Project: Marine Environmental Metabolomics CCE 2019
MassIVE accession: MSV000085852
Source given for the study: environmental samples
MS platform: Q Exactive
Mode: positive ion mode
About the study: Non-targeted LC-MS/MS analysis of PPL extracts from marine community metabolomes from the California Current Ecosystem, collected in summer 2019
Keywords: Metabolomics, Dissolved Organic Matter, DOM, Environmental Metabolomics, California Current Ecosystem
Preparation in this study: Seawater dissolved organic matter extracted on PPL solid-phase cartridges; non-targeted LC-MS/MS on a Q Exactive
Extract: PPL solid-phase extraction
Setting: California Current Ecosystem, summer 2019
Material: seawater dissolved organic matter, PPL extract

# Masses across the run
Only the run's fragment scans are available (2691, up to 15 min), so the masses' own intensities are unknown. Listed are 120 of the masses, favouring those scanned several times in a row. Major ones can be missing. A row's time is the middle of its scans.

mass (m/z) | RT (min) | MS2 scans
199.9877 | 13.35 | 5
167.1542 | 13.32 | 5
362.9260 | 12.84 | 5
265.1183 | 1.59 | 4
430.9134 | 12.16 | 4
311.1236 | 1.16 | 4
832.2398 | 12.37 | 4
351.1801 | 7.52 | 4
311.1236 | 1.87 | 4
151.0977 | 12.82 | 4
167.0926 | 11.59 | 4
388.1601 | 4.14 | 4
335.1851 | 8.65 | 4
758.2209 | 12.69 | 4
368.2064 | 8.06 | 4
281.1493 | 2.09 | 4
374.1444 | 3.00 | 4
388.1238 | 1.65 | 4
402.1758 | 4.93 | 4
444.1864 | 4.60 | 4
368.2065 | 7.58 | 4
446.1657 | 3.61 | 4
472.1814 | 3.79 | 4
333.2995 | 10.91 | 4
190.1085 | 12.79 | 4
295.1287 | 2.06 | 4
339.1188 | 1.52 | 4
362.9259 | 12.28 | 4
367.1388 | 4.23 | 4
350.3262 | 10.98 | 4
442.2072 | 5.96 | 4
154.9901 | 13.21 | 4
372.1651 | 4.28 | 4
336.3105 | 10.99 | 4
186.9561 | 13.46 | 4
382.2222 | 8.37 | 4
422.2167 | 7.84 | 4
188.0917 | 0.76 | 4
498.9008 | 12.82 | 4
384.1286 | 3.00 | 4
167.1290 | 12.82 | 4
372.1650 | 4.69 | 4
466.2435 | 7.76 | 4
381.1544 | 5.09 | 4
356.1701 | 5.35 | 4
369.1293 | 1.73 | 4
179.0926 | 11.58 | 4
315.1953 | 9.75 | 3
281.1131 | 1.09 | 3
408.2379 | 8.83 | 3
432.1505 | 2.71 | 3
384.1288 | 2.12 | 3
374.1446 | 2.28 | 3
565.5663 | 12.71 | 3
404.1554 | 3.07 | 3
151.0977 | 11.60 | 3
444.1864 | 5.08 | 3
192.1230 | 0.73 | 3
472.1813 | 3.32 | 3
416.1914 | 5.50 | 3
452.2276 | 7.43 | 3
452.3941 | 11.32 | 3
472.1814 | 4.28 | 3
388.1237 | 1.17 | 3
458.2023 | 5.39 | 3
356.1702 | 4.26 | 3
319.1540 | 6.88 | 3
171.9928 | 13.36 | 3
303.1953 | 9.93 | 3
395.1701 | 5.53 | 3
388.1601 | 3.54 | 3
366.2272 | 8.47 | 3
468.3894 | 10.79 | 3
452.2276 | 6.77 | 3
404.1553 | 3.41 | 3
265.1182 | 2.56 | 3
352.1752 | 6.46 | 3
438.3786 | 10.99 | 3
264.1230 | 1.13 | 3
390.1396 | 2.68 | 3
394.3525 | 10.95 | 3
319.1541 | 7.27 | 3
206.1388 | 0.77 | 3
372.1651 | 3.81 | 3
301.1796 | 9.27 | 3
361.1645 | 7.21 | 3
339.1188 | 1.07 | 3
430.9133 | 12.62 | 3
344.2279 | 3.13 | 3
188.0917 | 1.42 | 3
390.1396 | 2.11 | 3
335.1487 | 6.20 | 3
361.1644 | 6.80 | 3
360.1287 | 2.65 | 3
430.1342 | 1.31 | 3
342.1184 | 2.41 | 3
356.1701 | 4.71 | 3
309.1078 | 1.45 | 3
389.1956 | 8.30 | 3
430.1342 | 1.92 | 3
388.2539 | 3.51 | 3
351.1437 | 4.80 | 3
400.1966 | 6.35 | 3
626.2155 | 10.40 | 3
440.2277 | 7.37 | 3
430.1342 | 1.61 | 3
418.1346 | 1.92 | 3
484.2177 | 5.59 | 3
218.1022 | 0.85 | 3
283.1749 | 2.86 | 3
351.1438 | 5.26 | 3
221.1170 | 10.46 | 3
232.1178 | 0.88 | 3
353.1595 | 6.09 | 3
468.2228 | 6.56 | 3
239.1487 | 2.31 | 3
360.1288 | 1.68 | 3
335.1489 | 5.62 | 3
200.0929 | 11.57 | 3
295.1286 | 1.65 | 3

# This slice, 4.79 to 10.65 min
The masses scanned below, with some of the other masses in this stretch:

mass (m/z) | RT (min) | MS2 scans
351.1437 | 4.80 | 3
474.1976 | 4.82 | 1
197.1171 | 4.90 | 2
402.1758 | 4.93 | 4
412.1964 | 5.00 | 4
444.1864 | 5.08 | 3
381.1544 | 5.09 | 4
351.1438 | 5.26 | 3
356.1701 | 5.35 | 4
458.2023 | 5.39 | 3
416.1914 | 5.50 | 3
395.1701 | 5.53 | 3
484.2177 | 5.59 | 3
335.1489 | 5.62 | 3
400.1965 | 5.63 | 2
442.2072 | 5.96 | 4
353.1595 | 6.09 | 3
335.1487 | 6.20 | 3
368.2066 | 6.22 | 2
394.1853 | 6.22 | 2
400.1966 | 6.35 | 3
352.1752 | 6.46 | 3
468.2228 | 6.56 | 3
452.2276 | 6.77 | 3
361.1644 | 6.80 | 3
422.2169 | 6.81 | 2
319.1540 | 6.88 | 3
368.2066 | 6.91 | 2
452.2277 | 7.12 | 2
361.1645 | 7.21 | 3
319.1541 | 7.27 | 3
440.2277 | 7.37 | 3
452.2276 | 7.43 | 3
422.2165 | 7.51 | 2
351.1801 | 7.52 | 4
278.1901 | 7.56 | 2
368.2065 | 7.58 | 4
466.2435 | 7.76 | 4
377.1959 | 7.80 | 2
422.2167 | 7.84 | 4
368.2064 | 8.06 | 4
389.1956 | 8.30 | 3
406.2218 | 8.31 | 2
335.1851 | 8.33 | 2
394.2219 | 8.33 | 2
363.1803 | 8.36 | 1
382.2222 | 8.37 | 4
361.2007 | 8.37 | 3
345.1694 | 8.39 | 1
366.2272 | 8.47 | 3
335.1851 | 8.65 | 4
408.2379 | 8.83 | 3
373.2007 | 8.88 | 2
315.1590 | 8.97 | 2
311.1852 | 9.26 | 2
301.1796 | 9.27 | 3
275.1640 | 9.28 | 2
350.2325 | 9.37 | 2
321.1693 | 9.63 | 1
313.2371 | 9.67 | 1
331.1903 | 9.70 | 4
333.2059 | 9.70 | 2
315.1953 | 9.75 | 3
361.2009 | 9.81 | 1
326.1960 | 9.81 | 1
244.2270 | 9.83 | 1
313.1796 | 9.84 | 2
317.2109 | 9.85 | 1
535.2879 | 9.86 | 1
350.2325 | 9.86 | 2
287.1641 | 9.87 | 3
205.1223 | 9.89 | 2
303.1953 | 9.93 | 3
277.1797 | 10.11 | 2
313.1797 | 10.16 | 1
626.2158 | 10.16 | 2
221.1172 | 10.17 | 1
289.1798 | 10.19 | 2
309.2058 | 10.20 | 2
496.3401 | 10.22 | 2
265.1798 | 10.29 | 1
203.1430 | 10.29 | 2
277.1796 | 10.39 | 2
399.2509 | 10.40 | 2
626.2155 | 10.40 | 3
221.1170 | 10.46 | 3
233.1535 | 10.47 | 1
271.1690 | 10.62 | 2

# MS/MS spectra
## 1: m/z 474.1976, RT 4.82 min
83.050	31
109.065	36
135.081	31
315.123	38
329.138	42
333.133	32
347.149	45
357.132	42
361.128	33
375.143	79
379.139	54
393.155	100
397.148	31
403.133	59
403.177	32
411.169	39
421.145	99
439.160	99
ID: Ion C21H32NO11+, likely [M+NH4]+ of C21H28O11; structure open.
Peak formulas, by exact mass: 83.050 C5H7O+ | 109.065 C7H9O+ | 135.081 C9H11O+ | 315.123 C18H19O5+ | 329.138 C19H21O5+ | 333.133 C18H21O6+ | 347.149 C19H23O6+ | 361.128 C19H21O7+ | 379.139 C19H23O8+ | 393.155 C20H25O8+ | 439.160 C21H27O10+ (loss of H2O + NH3)

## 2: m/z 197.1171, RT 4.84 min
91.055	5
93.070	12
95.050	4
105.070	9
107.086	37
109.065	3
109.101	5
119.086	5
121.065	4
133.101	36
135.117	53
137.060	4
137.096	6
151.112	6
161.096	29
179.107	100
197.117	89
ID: Putatively Loliolide (C11H16O3, [M+H]+): CC1(C)CC(O)CC2(C)OC(=O)C=C12. Belongs to Benzofurans.
Peak formulas, by exact mass: 91.055 C7H7+ | 93.070 C7H9+ | 95.050 C6H7O+ | 105.070 C8H9+ (loss of C3H8O3) | 107.086 C8H11+ (loss of C3H6O3) | 109.065 C7H9O+ (loss of C4H8O2) | 109.101 C8H13+ (loss of C3H4O3) | 119.086 C9H11+ (loss of C2H6O3) | 121.065 C8H9O+ (loss of C3H8O2) | 133.101 C10H13+ (loss of CH2O2 + H2O) | 135.117 C10H15+ (loss of CH2O3) | 137.060 C8H9O2+ (loss of C3H8O) | 137.096 C9H13O+ (loss of C2H4O2) | 151.112 C10H15O+ (loss of CH2O2) | 161.096 C11H13O+ (loss of 2 H2O) | 179.107 C11H15O2+ (loss of H2O) | 197.117 precursor

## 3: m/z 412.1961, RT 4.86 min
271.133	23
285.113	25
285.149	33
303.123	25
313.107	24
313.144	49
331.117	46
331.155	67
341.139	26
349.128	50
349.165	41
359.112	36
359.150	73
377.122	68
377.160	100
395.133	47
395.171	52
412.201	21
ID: Ion C20H30NO8+, likely [M+NH4]+ of C20H26O8; structure open.
Peak formulas, by exact mass: 271.133 C17H19O3+ | 285.113 C17H17O4+ | 285.149 C18H21O3+ | 303.123 C17H19O5+ | 313.107 C18H17O5+ | 313.144 C19H21O4+ | 331.117 C18H19O6+ | 331.155 C19H23O5+ | 341.139 C20H21O5+ | 349.128 C18H21O7+ | 349.165 C19H25O6+ (loss of CH5NO2) | 359.150 C20H23O6+ (loss of 2 H2O + NH3) | 377.160 C20H25O7+ (loss of H2O + NH3) | 395.171 C20H27O8+ (loss of NH3) | 412.201 precursor

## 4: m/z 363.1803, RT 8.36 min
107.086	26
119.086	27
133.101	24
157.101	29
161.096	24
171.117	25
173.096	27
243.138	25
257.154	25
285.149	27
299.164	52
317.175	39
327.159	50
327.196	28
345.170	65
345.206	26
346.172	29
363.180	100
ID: Ion formula C20H27O6+; adduct and structure open.
Peak formulas, by exact mass: 107.086 C8H11+ | 119.086 C9H11+ | 133.101 C10H13+ | 161.096 C11H13O+ | 171.117 C13H15+ | 243.138 C16H19O2+ | 257.154 C17H21O2+ | 285.149 C18H21O3+ (loss of C2H6O3) | 299.164 C19H23O3+ (loss of CH2O2 + H2O) | 317.175 C19H25O4+ (loss of CH2O2) | 327.159 C20H23O4+ (loss of 2 H2O) | 345.170 C20H25O5+ (loss of H2O) | 363.180 precursor

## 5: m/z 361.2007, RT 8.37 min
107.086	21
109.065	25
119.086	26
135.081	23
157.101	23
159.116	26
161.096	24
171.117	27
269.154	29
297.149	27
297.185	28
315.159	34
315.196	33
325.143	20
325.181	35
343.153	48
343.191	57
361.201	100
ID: Ion formula C21H29O5+; adduct and structure open.
Peak formulas, by exact mass: 107.086 C8H11+ | 109.065 C7H9O+ | 119.086 C9H11+ | 135.081 C9H11O+ | 159.116 C12H15+ | 161.096 C11H13O+ | 171.117 C13H15+ | 269.154 C18H21O2+ (loss of C3H8O3) | 297.149 C19H21O3+ | 297.185 C20H25O2+ (loss of CH2O2 + H2O) | 315.159 C19H23O4+ (loss of C2H6O) | 315.196 C20H27O3+ (loss of CH2O2) | 325.181 C21H25O3+ (loss of 2 H2O) | 343.191 C21H27O4+ (loss of H2O) | 361.201 precursor

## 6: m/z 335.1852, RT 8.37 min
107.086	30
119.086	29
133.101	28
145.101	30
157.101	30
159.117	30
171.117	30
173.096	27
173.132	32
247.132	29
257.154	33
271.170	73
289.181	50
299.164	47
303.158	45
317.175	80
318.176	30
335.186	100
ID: Ion formula C19H27O5+; adduct and structure open.
Peak formulas, by exact mass: 107.086 C8H11+ | 119.086 C9H11+ | 133.101 C10H13+ | 159.117 C12H15+ | 171.117 C13H15+ | 173.132 C13H17+ | 257.154 C17H21O2+ (loss of C2H6O3) | 271.170 C18H23O2+ (loss of CH2O2 + H2O) | 289.181 C18H25O3+ (loss of CH2O2) | 299.164 C19H23O3+ (loss of 2 H2O) | 317.175 C19H25O4+ (loss of H2O) | 335.186 precursor

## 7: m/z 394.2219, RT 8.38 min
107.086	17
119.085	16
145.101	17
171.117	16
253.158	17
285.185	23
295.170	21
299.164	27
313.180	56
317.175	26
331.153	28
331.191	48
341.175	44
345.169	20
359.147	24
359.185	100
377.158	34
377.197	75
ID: Ion C21H32NO6+, likely [M+NH4]+ of C21H28O6; structure open.
Peak formulas, by exact mass: 107.086 C8H11+ | 119.085 C9H11+ | 171.117 C13H15+ | 285.185 C19H25O2+ | 295.170 C20H23O2+ | 299.164 C19H23O3+ | 313.180 C20H25O3+ | 317.175 C19H25O4+ (loss of C2H7NO2) | 331.191 C20H27O4+ (loss of CH5NO2) | 341.175 C21H25O4+ (loss of 2 H2O + NH3) | 345.169 C20H25O5+ | 359.185 C21H27O5+ (loss of H2O + NH3) | 377.197 C21H29O6+ (loss of NH3)

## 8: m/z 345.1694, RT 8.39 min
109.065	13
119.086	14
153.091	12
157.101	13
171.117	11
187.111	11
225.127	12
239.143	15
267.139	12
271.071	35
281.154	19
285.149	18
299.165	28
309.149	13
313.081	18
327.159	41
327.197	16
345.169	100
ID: Ion formula C20H25O5+; adduct and structure open.
Peak formulas, by exact mass: 109.065 C7H9O+ | 119.086 C9H11+ | 153.091 C9H13O2+ | 171.117 C13H15+ | 187.111 C13H15O+ | 225.127 C16H17O+ | 239.143 C17H19O+ | 267.139 C18H19O2+ (loss of C2H6O3) | 281.154 C19H21O2+ (loss of CH2O2 + H2O) | 285.149 C18H21O3+ (loss of C2H4O2) | 299.165 C19H23O3+ (loss of CH2O2) | 309.149 C20H21O3+ (loss of 2 H2O) | 327.159 C20H23O4+ (loss of H2O) | 345.169 precursor

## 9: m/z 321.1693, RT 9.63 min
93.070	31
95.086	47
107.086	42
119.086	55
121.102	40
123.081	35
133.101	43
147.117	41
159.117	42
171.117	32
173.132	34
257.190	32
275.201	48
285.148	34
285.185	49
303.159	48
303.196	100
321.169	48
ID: Ion C18H25O5+, likely [M+H]+ of C18H24O5; structure open.
Peak formulas, by exact mass: 93.070 C7H9+ | 95.086 C7H11+ | 107.086 C8H11+ | 119.086 C9H11+ | 121.102 C9H13+ | 123.081 C8H11O+ | 133.101 C10H13+ | 147.117 C11H15+ | 159.117 C12H15+ | 171.117 C13H15+ | 173.132 C13H17+ | 285.148 C18H21O3+ (loss of 2 H2O) | 303.159 C18H23O4+ (loss of H2O) | 321.169 precursor

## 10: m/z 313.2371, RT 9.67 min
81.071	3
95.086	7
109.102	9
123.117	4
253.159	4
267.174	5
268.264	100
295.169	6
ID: Ion formula C18H33O4+; adduct and structure open. A better scan would help confirm this. Much of the strong signal is not assigned to this ion.

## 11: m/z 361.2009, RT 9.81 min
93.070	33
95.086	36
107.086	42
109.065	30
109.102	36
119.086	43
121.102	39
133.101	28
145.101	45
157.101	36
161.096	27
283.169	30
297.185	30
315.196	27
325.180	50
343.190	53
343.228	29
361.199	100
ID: Ion C21H29O5+, likely [M+H]+ of C21H28O5; structure open.
Peak formulas, by exact mass: 93.070 C7H9+ | 95.086 C7H11+ | 107.086 C8H11+ | 109.065 C7H9O+ | 109.102 C8H13+ | 119.086 C9H11+ | 121.102 C9H13+ | 133.101 C10H13+ | 161.096 C11H13O+ | 297.185 C20H25O2+ (loss of CH2O2 + H2O) | 315.196 C20H27O3+ (loss of CH2O2) | 325.180 C21H25O3+ (loss of 2 H2O) | 361.199 precursor

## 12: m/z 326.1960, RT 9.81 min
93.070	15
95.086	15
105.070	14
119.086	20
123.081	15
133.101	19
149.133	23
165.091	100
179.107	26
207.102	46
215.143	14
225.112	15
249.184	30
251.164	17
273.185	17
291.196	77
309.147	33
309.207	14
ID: Ion C17H28NO5+, likely [M+NH4]+ of C17H24O5; structure open.
Peak formulas, by exact mass: 93.070 C7H9+ | 95.086 C7H11+ | 105.070 C8H9+ | 119.086 C9H11+ | 123.081 C8H11O+ | 133.101 C10H13+ | 149.133 C11H17+ | 165.091 C10H13O2+ | 179.107 C11H15O2+ | 207.102 C12H15O3+ | 215.143 C15H19O+ | 225.112 C12H17O4+ | 251.164 C15H23O3+ (loss of C2H5NO2)

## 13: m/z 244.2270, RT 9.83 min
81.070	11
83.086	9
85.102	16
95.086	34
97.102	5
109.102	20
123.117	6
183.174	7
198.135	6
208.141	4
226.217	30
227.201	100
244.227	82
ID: Tentatively N-lauroylethanolamine, CCCCCCCCCCCC(=O)NCCO or a related isomer (C14H29NO2, [M+H]+). Likely class: Organonitrogen compounds.
Peak formulas, by exact mass: 81.070 C6H9+ | 83.086 C6H11+ | 85.102 C6H13+ | 95.086 C7H11+ | 97.102 C7H13+ | 109.102 C8H13+ | 123.117 C9H15+ | 183.174 C12H23O+ (loss of C2H7NO) | 226.217 C14H28NO+ (loss of H2O) | 227.201 C14H27O2+ (loss of NH3) | 244.227 precursor

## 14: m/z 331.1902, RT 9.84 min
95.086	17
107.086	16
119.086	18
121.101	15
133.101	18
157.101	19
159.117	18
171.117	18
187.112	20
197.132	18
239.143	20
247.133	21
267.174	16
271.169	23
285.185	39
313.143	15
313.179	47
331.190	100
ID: Ion formula C20H27O4+; adduct and structure open.
Peak formulas, by exact mass: 95.086 C7H11+ | 107.086 C8H11+ | 119.086 C9H11+ | 121.101 C9H13+ | 133.101 C10H13+ | 159.117 C12H15+ | 171.117 C13H15+ | 187.112 C13H15O+ | 197.132 C15H17+ | 239.143 C17H19O+ (loss of C3H8O3) | 247.133 C15H19O3+ (loss of C5H8O) | 267.174 C19H23O+ (loss of CH2O2 + H2O) | 285.185 C19H25O2+ (loss of CH2O2) | 331.190 precursor

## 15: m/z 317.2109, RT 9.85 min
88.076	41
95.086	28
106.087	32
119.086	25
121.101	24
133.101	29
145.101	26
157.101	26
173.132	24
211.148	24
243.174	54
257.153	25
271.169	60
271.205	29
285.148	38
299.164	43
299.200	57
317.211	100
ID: Ion formula C20H29O3+; adduct and structure open.
Peak formulas, by exact mass: 95.086 C7H11+ | 119.086 C9H11+ | 121.101 C9H13+ | 133.101 C10H13+ | 173.132 C13H17+ | 211.148 C16H19+ | 243.174 C17H23O+ (loss of C3H6O2) | 257.153 C17H21O2+ (loss of C3H8O) | 317.211 precursor

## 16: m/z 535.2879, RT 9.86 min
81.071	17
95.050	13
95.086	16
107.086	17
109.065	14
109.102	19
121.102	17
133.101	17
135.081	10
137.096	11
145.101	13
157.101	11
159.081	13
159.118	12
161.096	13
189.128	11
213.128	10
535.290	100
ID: Ion C27H44NaO9+, likely [M+Na]+ of C27H44O9; structure open. This ion alone may not settle the call.
Peak formulas, by exact mass: 81.071 C6H9+ | 95.050 C6H7O+ | 95.086 C7H11+ | 107.086 C8H11+ | 109.065 C7H9O+ | 109.102 C8H13+ | 121.102 C9H13+ | 133.101 C10H13+ | 135.081 C9H11O+ | 137.096 C9H13O+ | 159.081 C11H11O+ | 159.118 C12H15+ | 161.096 C11H13O+ | 189.128 C13H17O+ | 213.128 C15H17O+ | 535.290 precursor

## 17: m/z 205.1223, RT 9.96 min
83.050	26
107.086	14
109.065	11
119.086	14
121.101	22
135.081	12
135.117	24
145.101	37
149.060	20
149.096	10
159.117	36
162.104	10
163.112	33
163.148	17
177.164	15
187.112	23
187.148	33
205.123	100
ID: Ion formula C13H17O2+; adduct and structure open.
Peak formulas, by exact mass: 83.050 C5H7O+ | 107.086 C8H11+ (loss of C5H6O2) | 109.065 C7H9O+ (loss of C6H8O) | 119.086 C9H11+ (loss of C4H6O2) | 121.101 C9H13+ (loss of C4H4O2) | 135.081 C9H11O+ (loss of C4H6O) | 135.117 C10H15+ (loss of C3H2O2) | 149.060 C9H9O2+ (loss of C4H8) | 149.096 C10H13O+ (loss of C3H4O) | 159.117 C12H15+ (loss of CH2O2) | 162.104 C11H14O+• | 163.112 C11H15O+ (loss of C2H2O) | 187.112 C13H15O+ (loss of H2O) | 205.123 precursor

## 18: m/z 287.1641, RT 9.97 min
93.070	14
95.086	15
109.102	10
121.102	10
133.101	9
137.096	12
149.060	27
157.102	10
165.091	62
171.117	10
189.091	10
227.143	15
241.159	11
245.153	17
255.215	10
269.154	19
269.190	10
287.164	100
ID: Ion formula C18H23O3+; adduct and structure open.
Peak formulas, by exact mass: 93.070 C7H9+ | 95.086 C7H11+ | 109.102 C8H13+ | 121.102 C9H13+ | 133.101 C10H13+ | 137.096 C9H13O+ | 149.060 C9H9O2+ | 165.091 C10H13O2+ | 171.117 C13H15+ | 189.091 C12H13O2+ (loss of C6H10O) | 227.143 C16H19O+ (loss of C2H4O2) | 241.159 C17H21O+ (loss of CH2O2) | 245.153 C16H21O2+ (loss of C2H2O) | 269.154 C18H21O2+ (loss of H2O) | 287.164 precursor

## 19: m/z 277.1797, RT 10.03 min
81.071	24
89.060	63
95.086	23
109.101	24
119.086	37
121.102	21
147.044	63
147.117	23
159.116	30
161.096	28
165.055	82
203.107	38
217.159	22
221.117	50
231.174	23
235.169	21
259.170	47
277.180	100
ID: Ion formula C17H25O3+; adduct and structure open.
Peak formulas, by exact mass: 81.071 C6H9+ | 95.086 C7H11+ | 109.101 C8H13+ | 119.086 C9H11+ | 121.102 C9H13+ | 147.044 C9H7O2+ | 147.117 C11H15+ | 159.116 C12H15+ | 161.096 C11H13O+ | 165.055 C9H9O3+ | 203.107 C13H15O2+ (loss of C4H10O) | 217.159 C15H21O+ (loss of C2H4O2) | 221.117 C13H17O3+ (loss of C4H8) | 231.174 C16H23O+ (loss of CH2O2) | 259.170 C17H23O2+ (loss of H2O) | 277.180 precursor

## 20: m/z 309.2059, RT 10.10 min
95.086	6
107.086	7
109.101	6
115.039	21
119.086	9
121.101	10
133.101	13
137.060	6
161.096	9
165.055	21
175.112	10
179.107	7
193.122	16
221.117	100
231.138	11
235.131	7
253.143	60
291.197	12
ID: Ion formula C18H29O4+; adduct and structure open.
Peak formulas, by exact mass: 95.086 C7H11+ | 107.086 C8H11+ | 109.101 C8H13+ | 115.039 C5H7O3+ | 119.086 C9H11+ | 121.101 C9H13+ | 133.101 C10H13+ | 137.060 C8H9O2+ | 161.096 C11H13O+ | 165.055 C9H9O3+ | 175.112 C12H15O+ | 179.107 C11H15O2+ | 193.122 C12H17O2+ | 221.117 C13H17O3+ (loss of C5H12O) | 231.138 C15H19O2+ | 253.143 C14H21O4+ (loss of C4H8) | 291.197 C18H27O3+ (loss of H2O)

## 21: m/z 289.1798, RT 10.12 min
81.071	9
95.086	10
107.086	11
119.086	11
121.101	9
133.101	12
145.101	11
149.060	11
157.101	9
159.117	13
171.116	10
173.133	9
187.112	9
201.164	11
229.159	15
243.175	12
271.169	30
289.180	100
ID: Ion formula C18H25O3+; adduct and structure open.
Peak formulas, by exact mass: 81.071 C6H9+ | 95.086 C7H11+ | 107.086 C8H11+ | 119.086 C9H11+ | 121.101 C9H13+ | 133.101 C10H13+ | 149.060 C9H9O2+ | 159.117 C12H15+ | 173.133 C13H17+ | 187.112 C13H15O+ | 201.164 C15H21+ (loss of C3H4O3) | 229.159 C16H21O+ (loss of C2H4O2) | 243.175 C17H23O+ (loss of CH2O2) | 271.169 C18H23O2+ (loss of H2O) | 289.180 precursor

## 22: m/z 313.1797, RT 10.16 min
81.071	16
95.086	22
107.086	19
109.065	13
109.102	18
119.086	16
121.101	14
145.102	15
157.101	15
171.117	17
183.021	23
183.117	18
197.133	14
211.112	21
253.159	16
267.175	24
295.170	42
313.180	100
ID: Ion formula C20H25O3+; adduct and structure open.
Peak formulas, by exact mass: 81.071 C6H9+ | 95.086 C7H11+ | 107.086 C8H11+ | 109.065 C7H9O+ | 109.102 C8H13+ | 119.086 C9H11+ | 121.101 C9H13+ | 171.117 C13H15+ | 183.117 C14H15+ | 197.133 C15H17+ | 211.112 C15H15O+ | 253.159 C18H21O+ (loss of C2H4O2) | 267.175 C19H23O+ (loss of CH2O2) | 295.170 C20H23O2+ (loss of H2O) | 313.180 precursor

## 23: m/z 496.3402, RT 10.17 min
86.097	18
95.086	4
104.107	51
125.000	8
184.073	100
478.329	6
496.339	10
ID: Lipid: LPC 16:0 (C24H50NO7P, [M+H]+).
Peak formulas, by exact mass: 86.097 C5H12N+ | 95.086 C7H11+ | 104.107 C5H14NO+ | 125.000 C2H6O4P+ | 184.073 C5H15NO4P+ | 478.329 C24H49NO6P+ (loss of H2O) | 496.339 precursor

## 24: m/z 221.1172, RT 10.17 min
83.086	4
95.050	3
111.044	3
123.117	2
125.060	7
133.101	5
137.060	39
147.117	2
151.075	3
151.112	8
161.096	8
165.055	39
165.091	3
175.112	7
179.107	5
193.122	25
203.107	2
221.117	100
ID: Ion formula C13H17O3+; adduct and structure open.
Peak formulas, by exact mass: 83.086 C6H11+ | 95.050 C6H7O+ | 111.044 C6H7O2+ | 123.117 C9H15+ (loss of C4H2O3) | 125.060 C7H9O2+ (loss of C6H8O) | 133.101 C10H13+ (loss of C3H4O3) | 137.060 C8H9O2+ (loss of C5H8O) | 147.117 C11H15+ (loss of C2H2O3) | 151.075 C9H11O2+ (loss of C4H6O) | 151.112 C10H15O+ (loss of C3H2O2) | 161.096 C11H13O+ (loss of C2H4O2) | 165.055 C9H9O3+ (loss of C4H8) | 165.091 C10H13O2+ (loss of C3H4O) | 175.112 C12H15O+ (loss of CH2O2) | 179.107 C11H15O2+ (loss of C2H2O) | 193.122 C12H17O2+ (loss of CO) | 203.107 C13H15O2+ (loss of H2O) | 221.117 precursor

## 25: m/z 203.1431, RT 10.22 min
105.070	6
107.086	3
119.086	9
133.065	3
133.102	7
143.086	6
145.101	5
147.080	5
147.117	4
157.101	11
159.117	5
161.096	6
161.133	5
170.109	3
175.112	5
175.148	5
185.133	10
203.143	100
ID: Ion formula C14H19O+; adduct and structure open.
Peak formulas, by exact mass: 105.070 C8H9+ (loss of C6H10O) | 107.086 C8H11+ (loss of C6H8O) | 119.086 C9H11+ (loss of C5H8O) | 133.065 C9H9O+ (loss of C5H10) | 133.102 C10H13+ (loss of C4H6O) | 143.086 C11H11+ (loss of C3H8O) | 147.080 C10H11O+ (loss of C4H8) | 147.117 C11H15+ (loss of C3H4O) | 159.117 C12H15+ (loss of C2H4O) | 161.096 C11H13O+ (loss of C3H6) | 161.133 C12H17+ (loss of C2H2O) | 170.109 C13H14+• | 175.112 C12H15O+ (loss of C2H4) | 175.148 C13H19+ (loss of CO) | 185.133 C14H17+ (loss of H2O) | 203.143 precursor

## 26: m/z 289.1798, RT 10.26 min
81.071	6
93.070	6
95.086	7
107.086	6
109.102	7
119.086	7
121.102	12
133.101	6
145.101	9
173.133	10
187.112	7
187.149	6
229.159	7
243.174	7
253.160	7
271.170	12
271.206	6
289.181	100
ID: Ion formula C18H25O3+; adduct and structure open.
Peak formulas, by exact mass: 81.071 C6H9+ | 93.070 C7H9+ | 95.086 C7H11+ | 107.086 C8H11+ | 109.102 C8H13+ | 119.086 C9H11+ | 121.102 C9H13+ | 133.101 C10H13+ | 173.133 C13H17+ | 187.112 C13H15O+ | 187.149 C14H19+ | 229.159 C16H21O+ (loss of C2H4O2) | 243.174 C17H23O+ (loss of CH2O2) | 253.160 C18H21O+ (loss of 2 H2O) | 271.170 C18H23O2+ (loss of H2O) | 289.181 precursor

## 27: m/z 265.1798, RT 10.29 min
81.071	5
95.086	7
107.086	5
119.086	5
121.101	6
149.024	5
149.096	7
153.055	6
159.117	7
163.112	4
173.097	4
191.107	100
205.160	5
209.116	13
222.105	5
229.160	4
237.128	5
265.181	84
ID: Ion formula C16H25O3+; adduct and structure open.
Peak formulas, by exact mass: 81.071 C6H9+ | 95.086 C7H11+ | 107.086 C8H11+ | 119.086 C9H11+ | 121.101 C9H13+ | 149.096 C10H13O+ | 153.055 C8H9O3+ | 159.117 C12H15+ | 163.112 C11H15O+ | 191.107 C12H15O2+ (loss of C4H10O) | 205.160 C14H21O+ (loss of C2H4O2) | 229.160 C16H21O+ (loss of 2 H2O) | 265.181 precursor

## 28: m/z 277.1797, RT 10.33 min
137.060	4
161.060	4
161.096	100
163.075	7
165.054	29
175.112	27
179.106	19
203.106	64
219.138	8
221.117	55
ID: Ion formula C17H25O3+; adduct and structure open.
Structure candidates for C17H24O3 [M+H]+, most likely first: CC(C)(C)C1=CC(=CC(=O)CO)C=C(C(C)(C)C)C1=O (0.10) | something else (0.90)
Peak formulas, by exact mass: 161.096 C11H13O+ | 163.075 C10H11O2+ | 165.054 C9H9O3+ | 175.112 C12H15O+ | 179.106 C11H15O2+ (loss of C6H10O) | 203.106 C13H15O2+ (loss of C4H10O) | 219.138 C14H19O2+ (loss of C3H6O)

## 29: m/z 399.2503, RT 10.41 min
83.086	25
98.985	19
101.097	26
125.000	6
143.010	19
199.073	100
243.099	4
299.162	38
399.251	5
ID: Neutral formula C18H39O7P ([M+H]+); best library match Tri(butoxyethyl)phosphate, SMILES CCCCOCCOP(=O)(OCCOCCCC)OCCOCCCC. (Organic phosphoric acids and derivatives).
Peak formulas, by exact mass: 83.086 C6H11+ | 98.985 H4O4P+ | 101.097 C6H13O+ | 125.000 C2H6O4P+ | 143.010 C2H8O5P+ | 199.073 C6H16O5P+ | 243.099 C8H20O6P+ | 299.162 C12H28O6P+ | 399.251 precursor

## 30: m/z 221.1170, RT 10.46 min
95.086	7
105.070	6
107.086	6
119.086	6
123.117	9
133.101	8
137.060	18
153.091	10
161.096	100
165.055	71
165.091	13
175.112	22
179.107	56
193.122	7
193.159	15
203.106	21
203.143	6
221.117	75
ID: Ion formula C13H17O3+; adduct and structure open.
Peak formulas, by exact mass: 95.086 C7H11+ | 105.070 C8H9+ | 107.086 C8H11+ | 119.086 C9H11+ | 123.117 C9H15+ (loss of C4H2O3) | 133.101 C10H13+ (loss of C3H4O3) | 137.060 C8H9O2+ (loss of C5H8O) | 153.091 C9H13O2+ (loss of C4H4O) | 161.096 C11H13O+ (loss of C2H4O2) | 165.055 C9H9O3+ (loss of C4H8) | 165.091 C10H13O2+ (loss of C3H4O) | 175.112 C12H15O+ (loss of CH2O2) | 179.107 C11H15O2+ (loss of C2H2O) | 193.122 C12H17O2+ (loss of CO) | 203.106 C13H15O2+ (loss of H2O) | 221.117 precursor

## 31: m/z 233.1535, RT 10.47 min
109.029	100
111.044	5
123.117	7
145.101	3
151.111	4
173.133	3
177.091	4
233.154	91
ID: Ion formula C15H21O2+; adduct and structure open.
Peak formulas, by exact mass: 109.029 C6H5O2+ | 111.044 C6H7O2+ | 123.117 C9H15+ | 233.154 precursor

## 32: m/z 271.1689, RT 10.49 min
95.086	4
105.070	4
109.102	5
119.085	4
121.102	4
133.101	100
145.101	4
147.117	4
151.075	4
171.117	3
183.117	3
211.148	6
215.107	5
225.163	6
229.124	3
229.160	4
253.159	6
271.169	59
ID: Ion formula C18H23O2+; adduct and structure open.
Peak formulas, by exact mass: 95.086 C7H11+ | 109.102 C8H13+ | 121.102 C9H13+ | 133.101 C10H13+ | 211.148 C16H19+ (loss of C2H4O2) | 215.107 C14H15O2+ (loss of C4H8) | 253.159 C18H21O+ (loss of H2O) | 271.169 precursor

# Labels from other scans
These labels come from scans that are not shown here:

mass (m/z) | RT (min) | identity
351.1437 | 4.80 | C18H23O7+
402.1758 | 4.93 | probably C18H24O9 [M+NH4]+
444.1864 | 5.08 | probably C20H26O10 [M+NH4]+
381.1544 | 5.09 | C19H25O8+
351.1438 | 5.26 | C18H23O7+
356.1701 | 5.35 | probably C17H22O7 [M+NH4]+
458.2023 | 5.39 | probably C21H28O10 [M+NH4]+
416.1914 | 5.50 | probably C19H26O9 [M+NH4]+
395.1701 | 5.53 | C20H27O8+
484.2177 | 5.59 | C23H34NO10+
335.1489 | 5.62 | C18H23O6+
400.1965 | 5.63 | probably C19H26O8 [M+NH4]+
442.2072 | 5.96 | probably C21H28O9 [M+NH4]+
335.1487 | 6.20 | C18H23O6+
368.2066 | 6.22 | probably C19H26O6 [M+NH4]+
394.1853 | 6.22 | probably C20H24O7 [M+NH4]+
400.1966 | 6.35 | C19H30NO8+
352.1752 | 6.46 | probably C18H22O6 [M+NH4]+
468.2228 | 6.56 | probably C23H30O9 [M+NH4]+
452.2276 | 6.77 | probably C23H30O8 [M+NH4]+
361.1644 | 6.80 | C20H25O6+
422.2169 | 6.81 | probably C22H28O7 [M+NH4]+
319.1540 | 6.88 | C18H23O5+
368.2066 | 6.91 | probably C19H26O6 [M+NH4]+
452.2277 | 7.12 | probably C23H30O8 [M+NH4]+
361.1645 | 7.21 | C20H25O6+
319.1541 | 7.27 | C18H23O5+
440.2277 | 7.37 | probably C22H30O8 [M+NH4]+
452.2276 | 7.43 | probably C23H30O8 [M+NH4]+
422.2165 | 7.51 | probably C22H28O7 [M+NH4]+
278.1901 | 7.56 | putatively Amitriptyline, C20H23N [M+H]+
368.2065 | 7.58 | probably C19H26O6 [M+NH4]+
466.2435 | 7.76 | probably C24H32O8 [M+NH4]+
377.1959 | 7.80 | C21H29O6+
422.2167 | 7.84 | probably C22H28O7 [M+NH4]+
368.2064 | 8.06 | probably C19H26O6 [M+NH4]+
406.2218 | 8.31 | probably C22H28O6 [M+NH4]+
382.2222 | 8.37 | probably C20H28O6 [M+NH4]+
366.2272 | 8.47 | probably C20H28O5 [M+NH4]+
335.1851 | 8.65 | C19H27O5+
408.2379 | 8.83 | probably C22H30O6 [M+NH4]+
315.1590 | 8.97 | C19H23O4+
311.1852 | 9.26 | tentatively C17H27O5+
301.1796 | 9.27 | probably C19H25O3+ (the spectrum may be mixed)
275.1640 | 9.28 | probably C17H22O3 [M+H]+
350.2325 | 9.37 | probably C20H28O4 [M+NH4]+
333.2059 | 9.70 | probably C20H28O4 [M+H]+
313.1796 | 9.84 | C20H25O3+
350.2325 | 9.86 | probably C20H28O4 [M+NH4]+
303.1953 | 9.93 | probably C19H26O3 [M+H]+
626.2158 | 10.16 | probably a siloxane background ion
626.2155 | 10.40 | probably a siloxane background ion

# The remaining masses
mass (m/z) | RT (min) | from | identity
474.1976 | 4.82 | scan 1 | probably C21H28O11 [M+NH4]+
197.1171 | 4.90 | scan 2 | putatively Loliolide, C11H16O3 [M+H]+
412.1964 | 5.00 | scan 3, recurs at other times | probably C20H26O8 [M+NH4]+ (perhaps background, or a peak's tail)
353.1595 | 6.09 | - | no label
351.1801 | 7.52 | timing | probably [M+H]+ of the molecule that gives 368.2065 (C19H26O6)
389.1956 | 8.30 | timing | probably [M+H]+ of the molecule that gives 406.2218 (C22H28O6)
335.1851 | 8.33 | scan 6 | C19H27O5+
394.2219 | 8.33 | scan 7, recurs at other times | probably C21H28O6 [M+NH4]+ (perhaps background, or a peak's tail)
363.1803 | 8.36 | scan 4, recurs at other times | C20H27O6+ (perhaps background, or a peak's tail)
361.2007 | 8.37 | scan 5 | C21H29O5+
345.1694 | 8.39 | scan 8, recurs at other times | C20H25O5+ (perhaps background, or a peak's tail)
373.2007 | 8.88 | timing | probably [M+H-H2O]+ of the molecule that gives 408.2379 (C22H30O6)
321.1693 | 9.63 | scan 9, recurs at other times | probably C18H24O5 [M+H]+ (perhaps background, or a peak's tail)
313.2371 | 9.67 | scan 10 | probably C18H33O4+ (the spectrum may be mixed)
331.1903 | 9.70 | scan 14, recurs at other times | C20H27O4+ (perhaps background, or a peak's tail)
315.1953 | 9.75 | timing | probably [M+H-H2O]+ of the molecule that gives 333.2059 (C20H28O4)
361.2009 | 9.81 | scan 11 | probably C21H28O5 [M+H]+
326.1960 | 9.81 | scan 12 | probably C17H24O5 [M+NH4]+
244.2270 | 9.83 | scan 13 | tentatively N-lauroylethanolamine or an isomer, C14H29NO2 [M+H]+
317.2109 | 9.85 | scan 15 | C20H29O3+
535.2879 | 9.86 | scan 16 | probably C27H44O9 [M+Na]+
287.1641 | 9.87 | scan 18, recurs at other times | C18H23O3+ (perhaps background, or a peak's tail)
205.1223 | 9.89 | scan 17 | C13H17O2+
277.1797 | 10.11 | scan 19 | C17H25O3+
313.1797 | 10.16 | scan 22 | C20H25O3+
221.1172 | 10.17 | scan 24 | C13H17O3+
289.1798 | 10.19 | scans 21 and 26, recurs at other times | C18H25O3+ (perhaps background, or a peak's tail)
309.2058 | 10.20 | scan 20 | C18H29O4+
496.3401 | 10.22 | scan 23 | LPC 16:0, C24H50NO7P [M+H]+
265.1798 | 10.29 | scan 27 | C16H25O3+
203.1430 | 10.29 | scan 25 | C14H19O+
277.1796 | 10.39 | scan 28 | C17H25O3+
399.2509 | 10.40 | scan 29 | putatively Tri(butoxyethyl)phosphate, C18H39O7P [M+H]+, usually a lab contaminant
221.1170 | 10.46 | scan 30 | C13H17O3+
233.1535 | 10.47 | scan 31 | C15H21O2+
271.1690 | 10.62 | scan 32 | C18H23O2+

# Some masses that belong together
- At 7.58 min, 2 masses probably come from one molecule, C19H26O6: 368.2065 [M+NH4]+ and 351.1801 [M+H]+.
- At 8.31 min, 2 masses probably come from one molecule, C22H28O6: 406.2218 [M+NH4]+ and 389.1956 [M+H]+.
- At 8.83 min, 2 masses probably come from one molecule, C22H30O6: 408.2379 [M+NH4]+ and 373.2007 [M+H-H2O]+.
- At 9.70 min, 2 masses probably come from one molecule, C20H28O4: 333.2059 [M+H]+ and 315.1953 [M+H-H2O]+.